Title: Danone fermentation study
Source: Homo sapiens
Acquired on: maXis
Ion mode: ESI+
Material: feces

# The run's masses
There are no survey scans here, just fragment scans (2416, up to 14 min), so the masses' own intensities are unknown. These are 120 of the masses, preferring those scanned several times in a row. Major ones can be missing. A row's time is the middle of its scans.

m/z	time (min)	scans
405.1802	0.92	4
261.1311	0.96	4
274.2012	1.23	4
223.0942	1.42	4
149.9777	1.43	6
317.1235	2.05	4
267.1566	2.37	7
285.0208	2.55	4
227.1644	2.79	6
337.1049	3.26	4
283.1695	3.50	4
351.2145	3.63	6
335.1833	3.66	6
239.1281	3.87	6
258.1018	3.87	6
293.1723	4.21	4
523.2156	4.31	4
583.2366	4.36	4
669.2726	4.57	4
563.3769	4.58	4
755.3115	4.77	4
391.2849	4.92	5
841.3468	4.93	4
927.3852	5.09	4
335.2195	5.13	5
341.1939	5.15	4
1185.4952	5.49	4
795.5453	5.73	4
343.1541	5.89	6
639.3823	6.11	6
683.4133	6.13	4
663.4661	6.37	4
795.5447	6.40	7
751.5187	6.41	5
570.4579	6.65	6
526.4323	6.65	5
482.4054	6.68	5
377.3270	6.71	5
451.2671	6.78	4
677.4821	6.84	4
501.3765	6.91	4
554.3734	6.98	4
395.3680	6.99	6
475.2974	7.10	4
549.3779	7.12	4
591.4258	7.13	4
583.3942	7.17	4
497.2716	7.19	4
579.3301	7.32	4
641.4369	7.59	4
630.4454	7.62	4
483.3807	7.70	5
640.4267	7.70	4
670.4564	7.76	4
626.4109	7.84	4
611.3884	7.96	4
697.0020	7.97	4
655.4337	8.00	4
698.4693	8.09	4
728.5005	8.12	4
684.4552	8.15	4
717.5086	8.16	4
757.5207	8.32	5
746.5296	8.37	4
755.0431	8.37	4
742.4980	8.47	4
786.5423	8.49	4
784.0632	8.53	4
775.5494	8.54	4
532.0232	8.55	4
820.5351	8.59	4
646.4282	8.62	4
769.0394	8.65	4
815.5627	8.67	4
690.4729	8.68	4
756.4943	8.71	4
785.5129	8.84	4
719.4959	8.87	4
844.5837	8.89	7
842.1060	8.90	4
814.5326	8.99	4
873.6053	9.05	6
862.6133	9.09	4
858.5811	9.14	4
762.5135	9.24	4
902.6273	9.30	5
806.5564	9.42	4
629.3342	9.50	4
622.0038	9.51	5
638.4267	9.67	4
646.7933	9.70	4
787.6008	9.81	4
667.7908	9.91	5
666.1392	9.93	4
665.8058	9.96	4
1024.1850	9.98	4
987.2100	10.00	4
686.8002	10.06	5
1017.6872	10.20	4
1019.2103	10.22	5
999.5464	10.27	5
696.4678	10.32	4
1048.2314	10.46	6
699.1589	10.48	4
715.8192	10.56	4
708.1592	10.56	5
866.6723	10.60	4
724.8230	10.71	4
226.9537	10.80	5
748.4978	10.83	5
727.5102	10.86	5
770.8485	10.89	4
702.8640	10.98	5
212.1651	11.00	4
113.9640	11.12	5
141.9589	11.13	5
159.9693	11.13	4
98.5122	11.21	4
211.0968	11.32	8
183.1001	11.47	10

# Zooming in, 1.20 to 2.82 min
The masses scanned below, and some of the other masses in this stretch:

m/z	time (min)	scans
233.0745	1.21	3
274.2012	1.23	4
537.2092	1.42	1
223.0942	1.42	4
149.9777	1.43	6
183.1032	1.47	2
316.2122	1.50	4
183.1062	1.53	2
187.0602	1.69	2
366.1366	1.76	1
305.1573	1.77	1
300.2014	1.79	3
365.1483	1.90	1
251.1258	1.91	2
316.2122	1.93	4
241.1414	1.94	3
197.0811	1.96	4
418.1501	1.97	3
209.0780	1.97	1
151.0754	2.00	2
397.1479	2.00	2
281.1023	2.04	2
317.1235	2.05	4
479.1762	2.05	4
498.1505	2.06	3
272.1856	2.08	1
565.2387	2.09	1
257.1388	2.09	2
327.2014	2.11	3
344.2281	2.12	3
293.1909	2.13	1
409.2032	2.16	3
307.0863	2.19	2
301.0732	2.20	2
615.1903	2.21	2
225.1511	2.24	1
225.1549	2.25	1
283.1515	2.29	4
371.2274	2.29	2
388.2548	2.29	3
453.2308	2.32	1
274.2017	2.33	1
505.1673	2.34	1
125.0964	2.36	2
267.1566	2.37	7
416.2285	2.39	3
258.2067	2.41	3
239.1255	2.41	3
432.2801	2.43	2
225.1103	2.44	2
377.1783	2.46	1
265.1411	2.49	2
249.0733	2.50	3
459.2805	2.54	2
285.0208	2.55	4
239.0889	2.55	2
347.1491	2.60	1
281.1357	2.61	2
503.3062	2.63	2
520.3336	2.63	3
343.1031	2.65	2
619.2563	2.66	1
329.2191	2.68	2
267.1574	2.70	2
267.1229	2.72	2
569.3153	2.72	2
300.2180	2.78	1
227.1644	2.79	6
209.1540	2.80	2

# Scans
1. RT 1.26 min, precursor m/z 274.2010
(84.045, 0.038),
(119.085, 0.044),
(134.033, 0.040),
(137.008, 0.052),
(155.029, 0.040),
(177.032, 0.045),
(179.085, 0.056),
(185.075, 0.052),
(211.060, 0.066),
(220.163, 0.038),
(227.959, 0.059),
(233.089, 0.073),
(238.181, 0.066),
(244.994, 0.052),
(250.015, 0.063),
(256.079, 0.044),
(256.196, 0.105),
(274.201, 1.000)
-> Ion formula probably C14H28NO4+. This scan alone may not settle the call.

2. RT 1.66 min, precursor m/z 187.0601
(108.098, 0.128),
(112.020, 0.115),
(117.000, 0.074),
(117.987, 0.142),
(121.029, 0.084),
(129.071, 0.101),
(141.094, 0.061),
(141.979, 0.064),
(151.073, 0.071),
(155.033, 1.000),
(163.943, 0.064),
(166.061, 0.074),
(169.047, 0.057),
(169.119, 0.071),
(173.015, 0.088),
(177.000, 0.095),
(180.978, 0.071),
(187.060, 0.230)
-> C8H11O5+; most likely C8H10O5 as [M+H]+. No structure assigned. (p = 0.72).
Chance of each structure for C8H10O5 [M+H]+:
COC1OCC(O)C2OC(=O)C=C12: 17%
methyl 5-hydroxy-4,5-dimethyl-2-oxofuran-3-carboxylate, COC(=O)C1=C(C)C(C)(O)OC1=O: 7%
other: 76%
Peak assignments:
121.029 C7H5O2+
155.033 C7H7O4+ loss of CH4O
187.060 C8H11O5+ precursor

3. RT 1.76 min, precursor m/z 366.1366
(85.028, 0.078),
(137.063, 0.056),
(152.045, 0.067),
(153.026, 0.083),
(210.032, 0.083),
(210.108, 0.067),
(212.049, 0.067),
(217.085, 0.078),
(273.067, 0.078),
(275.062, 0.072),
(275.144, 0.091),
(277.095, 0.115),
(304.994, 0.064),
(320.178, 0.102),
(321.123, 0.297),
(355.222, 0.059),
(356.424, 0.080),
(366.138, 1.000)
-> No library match. Formula: undetermined. Fragments with one fitting formula: 152.045 C6H6N3O2+, 85.028 C4H5O2+.

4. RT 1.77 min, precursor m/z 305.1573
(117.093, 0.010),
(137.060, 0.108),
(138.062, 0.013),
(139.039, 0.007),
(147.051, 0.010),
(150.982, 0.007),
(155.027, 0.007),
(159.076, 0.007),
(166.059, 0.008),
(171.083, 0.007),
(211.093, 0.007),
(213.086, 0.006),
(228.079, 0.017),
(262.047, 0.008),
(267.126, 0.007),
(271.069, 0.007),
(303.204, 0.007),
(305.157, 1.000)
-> Tentatively Hexaethylene glycol, OCCOCCOCCOCCOCCOCCO (C12H26O7, [M+Na]+). This ion alone may not settle the call. (p = 0.54).
Peak assignments:
137.060 C8H9O2+
139.039 C7H7O3+
305.157 C12H26NaO7+ precursor

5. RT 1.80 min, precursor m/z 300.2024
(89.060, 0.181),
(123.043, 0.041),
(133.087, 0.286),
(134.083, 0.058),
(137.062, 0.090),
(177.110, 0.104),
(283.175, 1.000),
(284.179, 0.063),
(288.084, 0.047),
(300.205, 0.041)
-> Appears at about the same time as scan 4, and the two masses fit one molecule, C12H26O7, as [M+Na]+ there and [M+NH4]+ here. Tentatively Hexaethylene glycol, OCCOCCOCCOCCOCCOCCO (C12H26O7, [M+NH4]+). This scan alone may not settle the call. (p = 0.54).
Chance of each structure for C12H26O7 [M+NH4]+:
Hexaethylene glycol, OCCOCCOCCOCCOCCOCCO: 54%
other: 46%
Peak assignments:
89.060 C4H9O2+
123.043 C7H7O2+
133.087 C6H13O3+
283.175 C12H27O7+ loss of NH3

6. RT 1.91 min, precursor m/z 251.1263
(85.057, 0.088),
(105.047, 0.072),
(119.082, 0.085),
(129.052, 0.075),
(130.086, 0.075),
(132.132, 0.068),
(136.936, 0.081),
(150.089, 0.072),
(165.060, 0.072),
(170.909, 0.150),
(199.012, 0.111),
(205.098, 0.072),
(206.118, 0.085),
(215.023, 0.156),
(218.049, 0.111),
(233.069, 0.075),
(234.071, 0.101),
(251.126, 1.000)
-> Ion formula probably C12H20NaO4+. This scan alone may not settle the call.

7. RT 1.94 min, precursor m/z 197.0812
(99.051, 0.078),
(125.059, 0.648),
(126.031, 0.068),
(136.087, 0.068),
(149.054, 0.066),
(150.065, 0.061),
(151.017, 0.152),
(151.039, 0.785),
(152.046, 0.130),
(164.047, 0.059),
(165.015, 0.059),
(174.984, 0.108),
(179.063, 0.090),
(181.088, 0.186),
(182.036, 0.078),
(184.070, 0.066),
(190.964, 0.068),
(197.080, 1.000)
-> C10H13O4+; most likely C10H12O4 as [M+H]+. No structure assigned.

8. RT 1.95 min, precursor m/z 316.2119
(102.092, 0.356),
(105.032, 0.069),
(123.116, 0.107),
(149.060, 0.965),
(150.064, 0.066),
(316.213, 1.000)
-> C16H30NO5+; most likely C16H29NO5 as [M+H]+. No structure assigned. This scan alone may not settle the call. (p = 0.83).
Chance of each structure for C16H29NO5 [M+H]+:
COC(=O)CCC(=O)OCCN1C(C)(C)CC(O)CC1(C)C: 17%
COC(=O)CCC(=O)OC1CC(C)(C)N(CCO)C(C)(C)C1 (in silico): 4%
other: 79%
Peak assignments:
102.092 C5H12NO+
105.032 C7H5O+
123.116 C9H15+ loss of C7H15NO5
149.060 C9H9O2+
316.213 C16H30NO5+ precursor

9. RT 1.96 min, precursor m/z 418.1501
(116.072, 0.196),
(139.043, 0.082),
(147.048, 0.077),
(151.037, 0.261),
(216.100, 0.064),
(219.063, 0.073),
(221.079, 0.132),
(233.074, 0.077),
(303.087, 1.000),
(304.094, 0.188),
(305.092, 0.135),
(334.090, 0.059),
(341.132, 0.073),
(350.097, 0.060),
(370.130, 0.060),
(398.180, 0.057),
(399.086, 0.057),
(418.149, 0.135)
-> Ion formula probably C21H24NO8+. This scan alone may not settle the call. (p = 0.83).
Peak assignments:
216.100 C13H14NO2+
303.087 C16H15O6+ loss of C5H9NO2
304.094 C16H16O6+•
370.130 C20H20NO6+ loss of CH4O2
418.149 C21H24NO8+ precursor

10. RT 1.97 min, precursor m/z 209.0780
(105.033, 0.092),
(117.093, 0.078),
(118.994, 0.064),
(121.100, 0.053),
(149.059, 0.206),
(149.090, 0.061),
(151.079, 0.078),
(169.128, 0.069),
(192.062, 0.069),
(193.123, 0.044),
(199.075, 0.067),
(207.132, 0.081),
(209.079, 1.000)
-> Ion formula probably C9H14NaO4+. This scan alone may not settle the call.

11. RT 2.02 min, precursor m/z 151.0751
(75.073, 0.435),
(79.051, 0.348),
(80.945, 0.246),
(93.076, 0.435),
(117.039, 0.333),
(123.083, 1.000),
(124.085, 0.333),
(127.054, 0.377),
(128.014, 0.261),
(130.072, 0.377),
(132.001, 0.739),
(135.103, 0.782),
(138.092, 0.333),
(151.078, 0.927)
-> Ion formula C9H11O2+; adduct and structure open. This scan alone may not settle the call.

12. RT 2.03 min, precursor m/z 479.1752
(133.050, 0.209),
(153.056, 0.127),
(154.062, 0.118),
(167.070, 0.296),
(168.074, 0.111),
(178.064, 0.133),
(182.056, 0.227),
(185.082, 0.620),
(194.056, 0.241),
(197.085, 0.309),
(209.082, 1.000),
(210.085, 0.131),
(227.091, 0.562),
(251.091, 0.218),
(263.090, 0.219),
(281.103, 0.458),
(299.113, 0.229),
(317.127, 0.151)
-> Likely Kelampayoside A, COc1cc(OC2OC(COC3OCC(O)(CO)C3O)C(O)C(O)C2O)cc(OC)c1OC or a close isomer (C20H30O13, [M+H]+). (p = 0.86). Likely class: Organooxygen compounds.
Chance of each structure for C20H30O13 [M+H]+:
Kelampayoside A, COc1cc(OC2OC(COC3OCC(O)(CO)C3O)C(O)C(O)C2O)cc(OC)c1OC: 24%
COc1cc(OC2OC(COC3OCC(O)C(O)C3O)C(O)C(O)C2O)cc(OC)c1OC: 3%
other: 73%
Peak assignments:
133.050 C5H9O4+
154.062 C8H10O3+•
167.070 C9H11O3+
209.082 C11H13O4+
227.091 C11H15O5+
251.091 C13H15O5+
263.090 C14H15O5+
281.103 C14H17O6+ loss of C6H14O7
299.113 C14H19O7+ loss of C6H12O6

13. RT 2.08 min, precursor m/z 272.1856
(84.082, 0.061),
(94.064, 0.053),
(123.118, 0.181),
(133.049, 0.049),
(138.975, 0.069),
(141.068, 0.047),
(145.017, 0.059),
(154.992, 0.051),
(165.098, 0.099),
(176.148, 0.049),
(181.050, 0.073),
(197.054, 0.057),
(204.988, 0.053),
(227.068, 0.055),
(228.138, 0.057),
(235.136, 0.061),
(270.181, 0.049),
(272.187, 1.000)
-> Ion formula probably C14H26NO4+. This scan alone may not settle the call.

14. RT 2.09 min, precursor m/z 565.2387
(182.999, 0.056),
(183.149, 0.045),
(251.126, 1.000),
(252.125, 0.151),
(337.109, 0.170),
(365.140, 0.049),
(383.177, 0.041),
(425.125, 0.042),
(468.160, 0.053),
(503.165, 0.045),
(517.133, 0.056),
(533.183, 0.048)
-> Ion formula probably C30H38NaO9+. This scan alone may not settle the call. (p = 0.77).
Chance of each structure for C30H38O9 [M+Na]+:
7-Deacetoxy-7-Oxokhivorin, CC(=O)OC1CC(OC(C)=O)C2(C)C(CC(=O)C3(C)C2CCC2(C)C(c4ccoc4)OC(=O)C4OC423)C1(C)C: 16%
other: 84%
Peak assignments:
425.125 C23H21O8+

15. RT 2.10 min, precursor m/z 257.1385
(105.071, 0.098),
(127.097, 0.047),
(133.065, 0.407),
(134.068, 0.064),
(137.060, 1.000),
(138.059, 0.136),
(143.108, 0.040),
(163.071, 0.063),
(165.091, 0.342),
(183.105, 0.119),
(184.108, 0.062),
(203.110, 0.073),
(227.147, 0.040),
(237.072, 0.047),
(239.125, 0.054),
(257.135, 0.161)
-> C13H21O5+; most likely C13H20O5 as [M+H]+. No structure assigned. This scan alone may not settle the call. (p = 0.71).
Peak assignments:
133.065 C9H9O+
137.060 C8H9O2+ loss of C5H12O3
165.091 C10H13O2+ loss of C3H8O3
257.135 C13H21O5+ precursor

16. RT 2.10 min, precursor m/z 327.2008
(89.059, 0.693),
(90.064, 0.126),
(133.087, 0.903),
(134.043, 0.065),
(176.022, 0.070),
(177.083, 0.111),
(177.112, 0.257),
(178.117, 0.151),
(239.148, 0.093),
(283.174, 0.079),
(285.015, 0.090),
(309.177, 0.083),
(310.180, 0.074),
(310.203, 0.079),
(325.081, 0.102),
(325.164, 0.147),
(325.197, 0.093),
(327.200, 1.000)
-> Ion formula C14H31O8+; adduct and structure open.

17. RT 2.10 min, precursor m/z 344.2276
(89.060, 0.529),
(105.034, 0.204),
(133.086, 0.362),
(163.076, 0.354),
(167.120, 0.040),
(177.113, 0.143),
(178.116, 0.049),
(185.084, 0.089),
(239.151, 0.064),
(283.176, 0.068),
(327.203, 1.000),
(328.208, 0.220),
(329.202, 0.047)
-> Ion formula probably C14H34NO8+. This scan alone may not settle the call.

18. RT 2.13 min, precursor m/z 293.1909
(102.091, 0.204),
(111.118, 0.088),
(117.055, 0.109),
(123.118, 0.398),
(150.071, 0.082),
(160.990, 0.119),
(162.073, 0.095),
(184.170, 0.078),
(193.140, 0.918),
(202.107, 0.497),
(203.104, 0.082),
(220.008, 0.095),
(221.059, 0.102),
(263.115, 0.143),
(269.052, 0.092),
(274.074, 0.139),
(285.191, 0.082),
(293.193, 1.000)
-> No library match. Formula: undetermined. Fragments with one fitting formula: 117.055 C5H9O3+.

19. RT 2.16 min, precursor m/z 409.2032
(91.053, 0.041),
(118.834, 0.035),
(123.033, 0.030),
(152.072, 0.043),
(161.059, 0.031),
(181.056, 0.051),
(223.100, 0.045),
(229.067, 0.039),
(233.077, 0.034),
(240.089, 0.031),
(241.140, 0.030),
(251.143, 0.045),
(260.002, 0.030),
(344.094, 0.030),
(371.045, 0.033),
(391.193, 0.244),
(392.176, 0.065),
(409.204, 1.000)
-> Ion formula probably C23H26FN4O2+. (p = 0.60).
Peak assignments:
91.053 C7H7+
161.059 C10H9O2+
223.100 C12H14FNO2+•
233.077 C17H10F+ loss of C6H16N4O2
240.089 C14H12N2O2+•
391.193 C23H24FN4O+ loss of H2O
392.176 C23H23FN3O2+ loss of NH3
409.204 C23H26FN4O2+ precursor

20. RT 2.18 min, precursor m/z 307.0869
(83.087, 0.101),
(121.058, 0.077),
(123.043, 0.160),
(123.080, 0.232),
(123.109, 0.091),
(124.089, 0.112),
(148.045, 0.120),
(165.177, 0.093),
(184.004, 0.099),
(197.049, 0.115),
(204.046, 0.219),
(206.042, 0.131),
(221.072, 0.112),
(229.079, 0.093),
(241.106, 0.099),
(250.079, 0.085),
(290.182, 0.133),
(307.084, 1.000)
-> Ion formula probably C13H15N4O3S+. This scan alone may not settle the call.

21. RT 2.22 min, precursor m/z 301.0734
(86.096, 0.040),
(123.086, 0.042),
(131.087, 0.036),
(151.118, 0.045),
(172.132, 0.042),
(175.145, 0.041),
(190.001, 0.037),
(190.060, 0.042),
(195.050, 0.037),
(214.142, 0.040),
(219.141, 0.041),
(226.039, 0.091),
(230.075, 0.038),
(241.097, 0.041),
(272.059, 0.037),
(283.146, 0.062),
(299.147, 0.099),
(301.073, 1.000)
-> Ion formula probably C16H14ClN2O2+. This scan alone may not settle the call.

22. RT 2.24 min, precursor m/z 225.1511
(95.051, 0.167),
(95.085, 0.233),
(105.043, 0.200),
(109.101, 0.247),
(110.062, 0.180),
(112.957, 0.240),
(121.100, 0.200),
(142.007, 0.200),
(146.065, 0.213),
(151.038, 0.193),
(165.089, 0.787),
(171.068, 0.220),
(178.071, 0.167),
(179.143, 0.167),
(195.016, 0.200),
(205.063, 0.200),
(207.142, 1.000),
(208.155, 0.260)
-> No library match. Formula: undetermined.

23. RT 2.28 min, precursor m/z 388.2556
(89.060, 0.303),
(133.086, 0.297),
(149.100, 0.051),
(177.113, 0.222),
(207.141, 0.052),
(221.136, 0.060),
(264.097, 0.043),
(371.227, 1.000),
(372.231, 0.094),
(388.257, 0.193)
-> Likely Octaethylene glycol, OCCOCCOCCOCCOCCOCCOCCOCCO (C16H34O9, [M+NH4]+). (p = 0.87).
Chance of each structure for C16H34O9 [M+NH4]+:
Octaethylene glycol, OCCOCCOCCOCCOCCOCCOCCOCCO: 87%
other: 13%
Peak assignments:
89.060 C4H9O2+ from *CCOCCO
133.086 C6H13O3+ from *CCOCCOCCO
177.113 C8H17O4+ from *CCOCCOCCOCCO
371.227 C16H35O9+ loss of NH3
388.257 C16H38NO9+ precursor

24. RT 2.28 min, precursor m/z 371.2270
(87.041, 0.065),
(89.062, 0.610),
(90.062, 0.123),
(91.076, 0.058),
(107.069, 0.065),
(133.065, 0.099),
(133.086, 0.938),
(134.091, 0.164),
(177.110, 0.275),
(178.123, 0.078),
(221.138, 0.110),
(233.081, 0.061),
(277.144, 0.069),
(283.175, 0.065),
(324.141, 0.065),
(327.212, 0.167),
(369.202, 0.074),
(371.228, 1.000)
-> Comes out with scan 23, and the two masses fit one molecule, C16H34O9, as [M+NH4]+ there and [M+H]+ here. So this ion is probably C16H35O9+.

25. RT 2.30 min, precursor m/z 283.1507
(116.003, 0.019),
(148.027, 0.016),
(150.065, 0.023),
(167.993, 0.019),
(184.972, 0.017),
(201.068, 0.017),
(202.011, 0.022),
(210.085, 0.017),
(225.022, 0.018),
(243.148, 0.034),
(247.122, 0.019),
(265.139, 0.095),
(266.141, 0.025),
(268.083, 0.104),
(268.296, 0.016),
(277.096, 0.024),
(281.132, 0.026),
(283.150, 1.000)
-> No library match. Formula: undetermined. Precursor loses H2O to 265.139.

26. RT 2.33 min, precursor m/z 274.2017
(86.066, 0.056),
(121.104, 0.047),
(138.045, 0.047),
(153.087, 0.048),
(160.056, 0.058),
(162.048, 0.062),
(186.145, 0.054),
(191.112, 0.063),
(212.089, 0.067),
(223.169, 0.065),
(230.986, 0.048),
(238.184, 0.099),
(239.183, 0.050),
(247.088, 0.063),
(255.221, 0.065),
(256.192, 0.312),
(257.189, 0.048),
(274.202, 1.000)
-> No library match. Formula: undetermined.

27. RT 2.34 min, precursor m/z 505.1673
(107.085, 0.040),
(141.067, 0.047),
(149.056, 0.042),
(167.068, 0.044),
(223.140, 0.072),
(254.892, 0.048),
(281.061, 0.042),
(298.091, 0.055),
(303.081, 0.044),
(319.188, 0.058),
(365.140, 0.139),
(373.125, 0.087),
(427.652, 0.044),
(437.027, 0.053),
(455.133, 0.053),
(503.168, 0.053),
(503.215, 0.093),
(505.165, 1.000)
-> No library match. Formula: undetermined. Precursor loses C5H8O4 to 373.125. Fragments with one fitting formula: 107.085 C8H11+.

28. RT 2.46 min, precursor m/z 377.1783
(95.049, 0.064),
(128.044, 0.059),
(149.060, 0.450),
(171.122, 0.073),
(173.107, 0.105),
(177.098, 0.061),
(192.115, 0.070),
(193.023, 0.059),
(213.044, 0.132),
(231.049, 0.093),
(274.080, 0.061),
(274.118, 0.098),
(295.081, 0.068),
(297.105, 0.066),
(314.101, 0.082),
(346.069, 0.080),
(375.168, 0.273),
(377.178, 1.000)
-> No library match. Formula: undetermined. Fragments with one fitting formula: 173.107 C11H13N2+.

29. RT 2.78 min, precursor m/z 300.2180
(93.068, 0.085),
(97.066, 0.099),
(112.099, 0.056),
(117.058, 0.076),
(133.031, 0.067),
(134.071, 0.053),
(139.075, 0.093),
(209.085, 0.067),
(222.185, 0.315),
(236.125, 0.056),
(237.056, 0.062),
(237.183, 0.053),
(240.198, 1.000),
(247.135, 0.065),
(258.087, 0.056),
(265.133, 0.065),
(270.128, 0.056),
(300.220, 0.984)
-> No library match. Formula: undetermined. Precursor loses C2H4O2 to 240.198. Fragments with one fitting formula: 97.066 C6H9O+.

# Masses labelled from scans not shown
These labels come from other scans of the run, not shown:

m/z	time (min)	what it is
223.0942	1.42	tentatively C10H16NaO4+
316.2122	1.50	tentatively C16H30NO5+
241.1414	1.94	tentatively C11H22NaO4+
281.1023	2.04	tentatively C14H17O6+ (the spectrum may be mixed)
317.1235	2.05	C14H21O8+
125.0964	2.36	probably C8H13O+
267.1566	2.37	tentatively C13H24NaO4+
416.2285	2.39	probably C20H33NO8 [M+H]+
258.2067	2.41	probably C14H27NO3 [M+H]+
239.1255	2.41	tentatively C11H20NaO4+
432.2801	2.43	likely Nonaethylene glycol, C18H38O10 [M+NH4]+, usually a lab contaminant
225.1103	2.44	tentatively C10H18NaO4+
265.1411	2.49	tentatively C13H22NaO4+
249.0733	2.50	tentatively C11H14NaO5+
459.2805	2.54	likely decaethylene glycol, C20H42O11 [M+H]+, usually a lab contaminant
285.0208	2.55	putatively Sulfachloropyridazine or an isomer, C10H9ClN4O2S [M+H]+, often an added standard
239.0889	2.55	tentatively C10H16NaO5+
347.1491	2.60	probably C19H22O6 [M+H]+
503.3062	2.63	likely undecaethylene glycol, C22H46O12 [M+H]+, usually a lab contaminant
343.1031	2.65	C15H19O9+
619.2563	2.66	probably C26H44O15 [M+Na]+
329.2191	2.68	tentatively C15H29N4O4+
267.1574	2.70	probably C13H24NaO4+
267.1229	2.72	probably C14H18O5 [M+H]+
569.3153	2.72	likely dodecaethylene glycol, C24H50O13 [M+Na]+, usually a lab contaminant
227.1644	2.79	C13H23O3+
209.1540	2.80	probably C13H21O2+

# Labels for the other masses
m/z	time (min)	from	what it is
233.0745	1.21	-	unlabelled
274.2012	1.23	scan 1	tentatively C14H28NO4+
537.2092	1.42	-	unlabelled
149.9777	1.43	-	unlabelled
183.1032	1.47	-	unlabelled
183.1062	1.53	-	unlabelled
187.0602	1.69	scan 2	probably C8H10O5 [M+H]+
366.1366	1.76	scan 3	unlabelled
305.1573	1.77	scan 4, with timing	probably [M+Na]+ of the molecule that gives 300.2014 (tentatively Hexaethylene glycol), usually a lab contaminant
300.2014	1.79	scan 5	tentatively Hexaethylene glycol, C12H26O7 [M+NH4]+, usually a lab contaminant
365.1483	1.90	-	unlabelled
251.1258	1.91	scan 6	tentatively C12H20NaO4+
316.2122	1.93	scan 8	probably C16H29NO5 [M+H]+
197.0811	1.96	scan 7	probably C10H12O4 [M+H]+
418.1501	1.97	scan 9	tentatively C21H24NO8+
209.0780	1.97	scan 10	tentatively C9H14NaO4+
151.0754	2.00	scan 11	probably C9H11O2+
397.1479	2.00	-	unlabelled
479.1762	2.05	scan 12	likely Kelampayoside A or an isomer, C20H30O13 [M+H]+
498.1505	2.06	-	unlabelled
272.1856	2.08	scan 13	tentatively C14H26NO4+
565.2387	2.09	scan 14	tentatively C30H38NaO9+
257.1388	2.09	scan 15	probably C13H20O5 [M+H]+
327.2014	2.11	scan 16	probably C14H31O8+, in a PEG-type series, so probably a contaminant
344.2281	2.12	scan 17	tentatively C14H34NO8+
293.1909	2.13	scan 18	unlabelled
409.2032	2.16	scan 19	tentatively C23H26FN4O2+
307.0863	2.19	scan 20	tentatively C13H15N4O3S+
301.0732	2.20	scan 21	tentatively C16H14ClN2O2+
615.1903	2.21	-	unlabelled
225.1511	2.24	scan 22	unlabelled
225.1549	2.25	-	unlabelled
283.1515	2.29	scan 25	unlabelled
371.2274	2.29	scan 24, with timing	probably [M+H]+ of the molecule that gives 388.2548 (likely Octaethylene glycol), usually a lab contaminant
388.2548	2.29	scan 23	likely Octaethylene glycol, C16H34O9 [M+NH4]+, usually a lab contaminant
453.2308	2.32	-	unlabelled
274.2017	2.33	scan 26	unlabelled
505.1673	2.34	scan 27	unlabelled
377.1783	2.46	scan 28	unlabelled
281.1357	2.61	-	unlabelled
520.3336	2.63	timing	probably [M+NH4]+ of the molecule that gives 503.3062 (likely undecaethylene glycol), usually a lab contaminant
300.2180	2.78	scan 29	unlabelled

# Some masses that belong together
- At 1.79 min, 2 masses probably come from one molecule, tentatively Hexaethylene glycol (C12H26O7), usually a lab contaminant: 300.2014 [M+NH4]+ and 305.1573 [M+Na]+.
- At 2.29 min, 2 masses probably come from one molecule, likely Octaethylene glycol (C16H34O9), usually a lab contaminant: 388.2548 [M+NH4]+ and 371.2274 [M+H]+.
- At 2.63 min, 2 masses probably come from one molecule, likely undecaethylene glycol (C22H46O12), usually a lab contaminant: 503.3062 [M+H]+ and 520.3336 [M+NH4]+.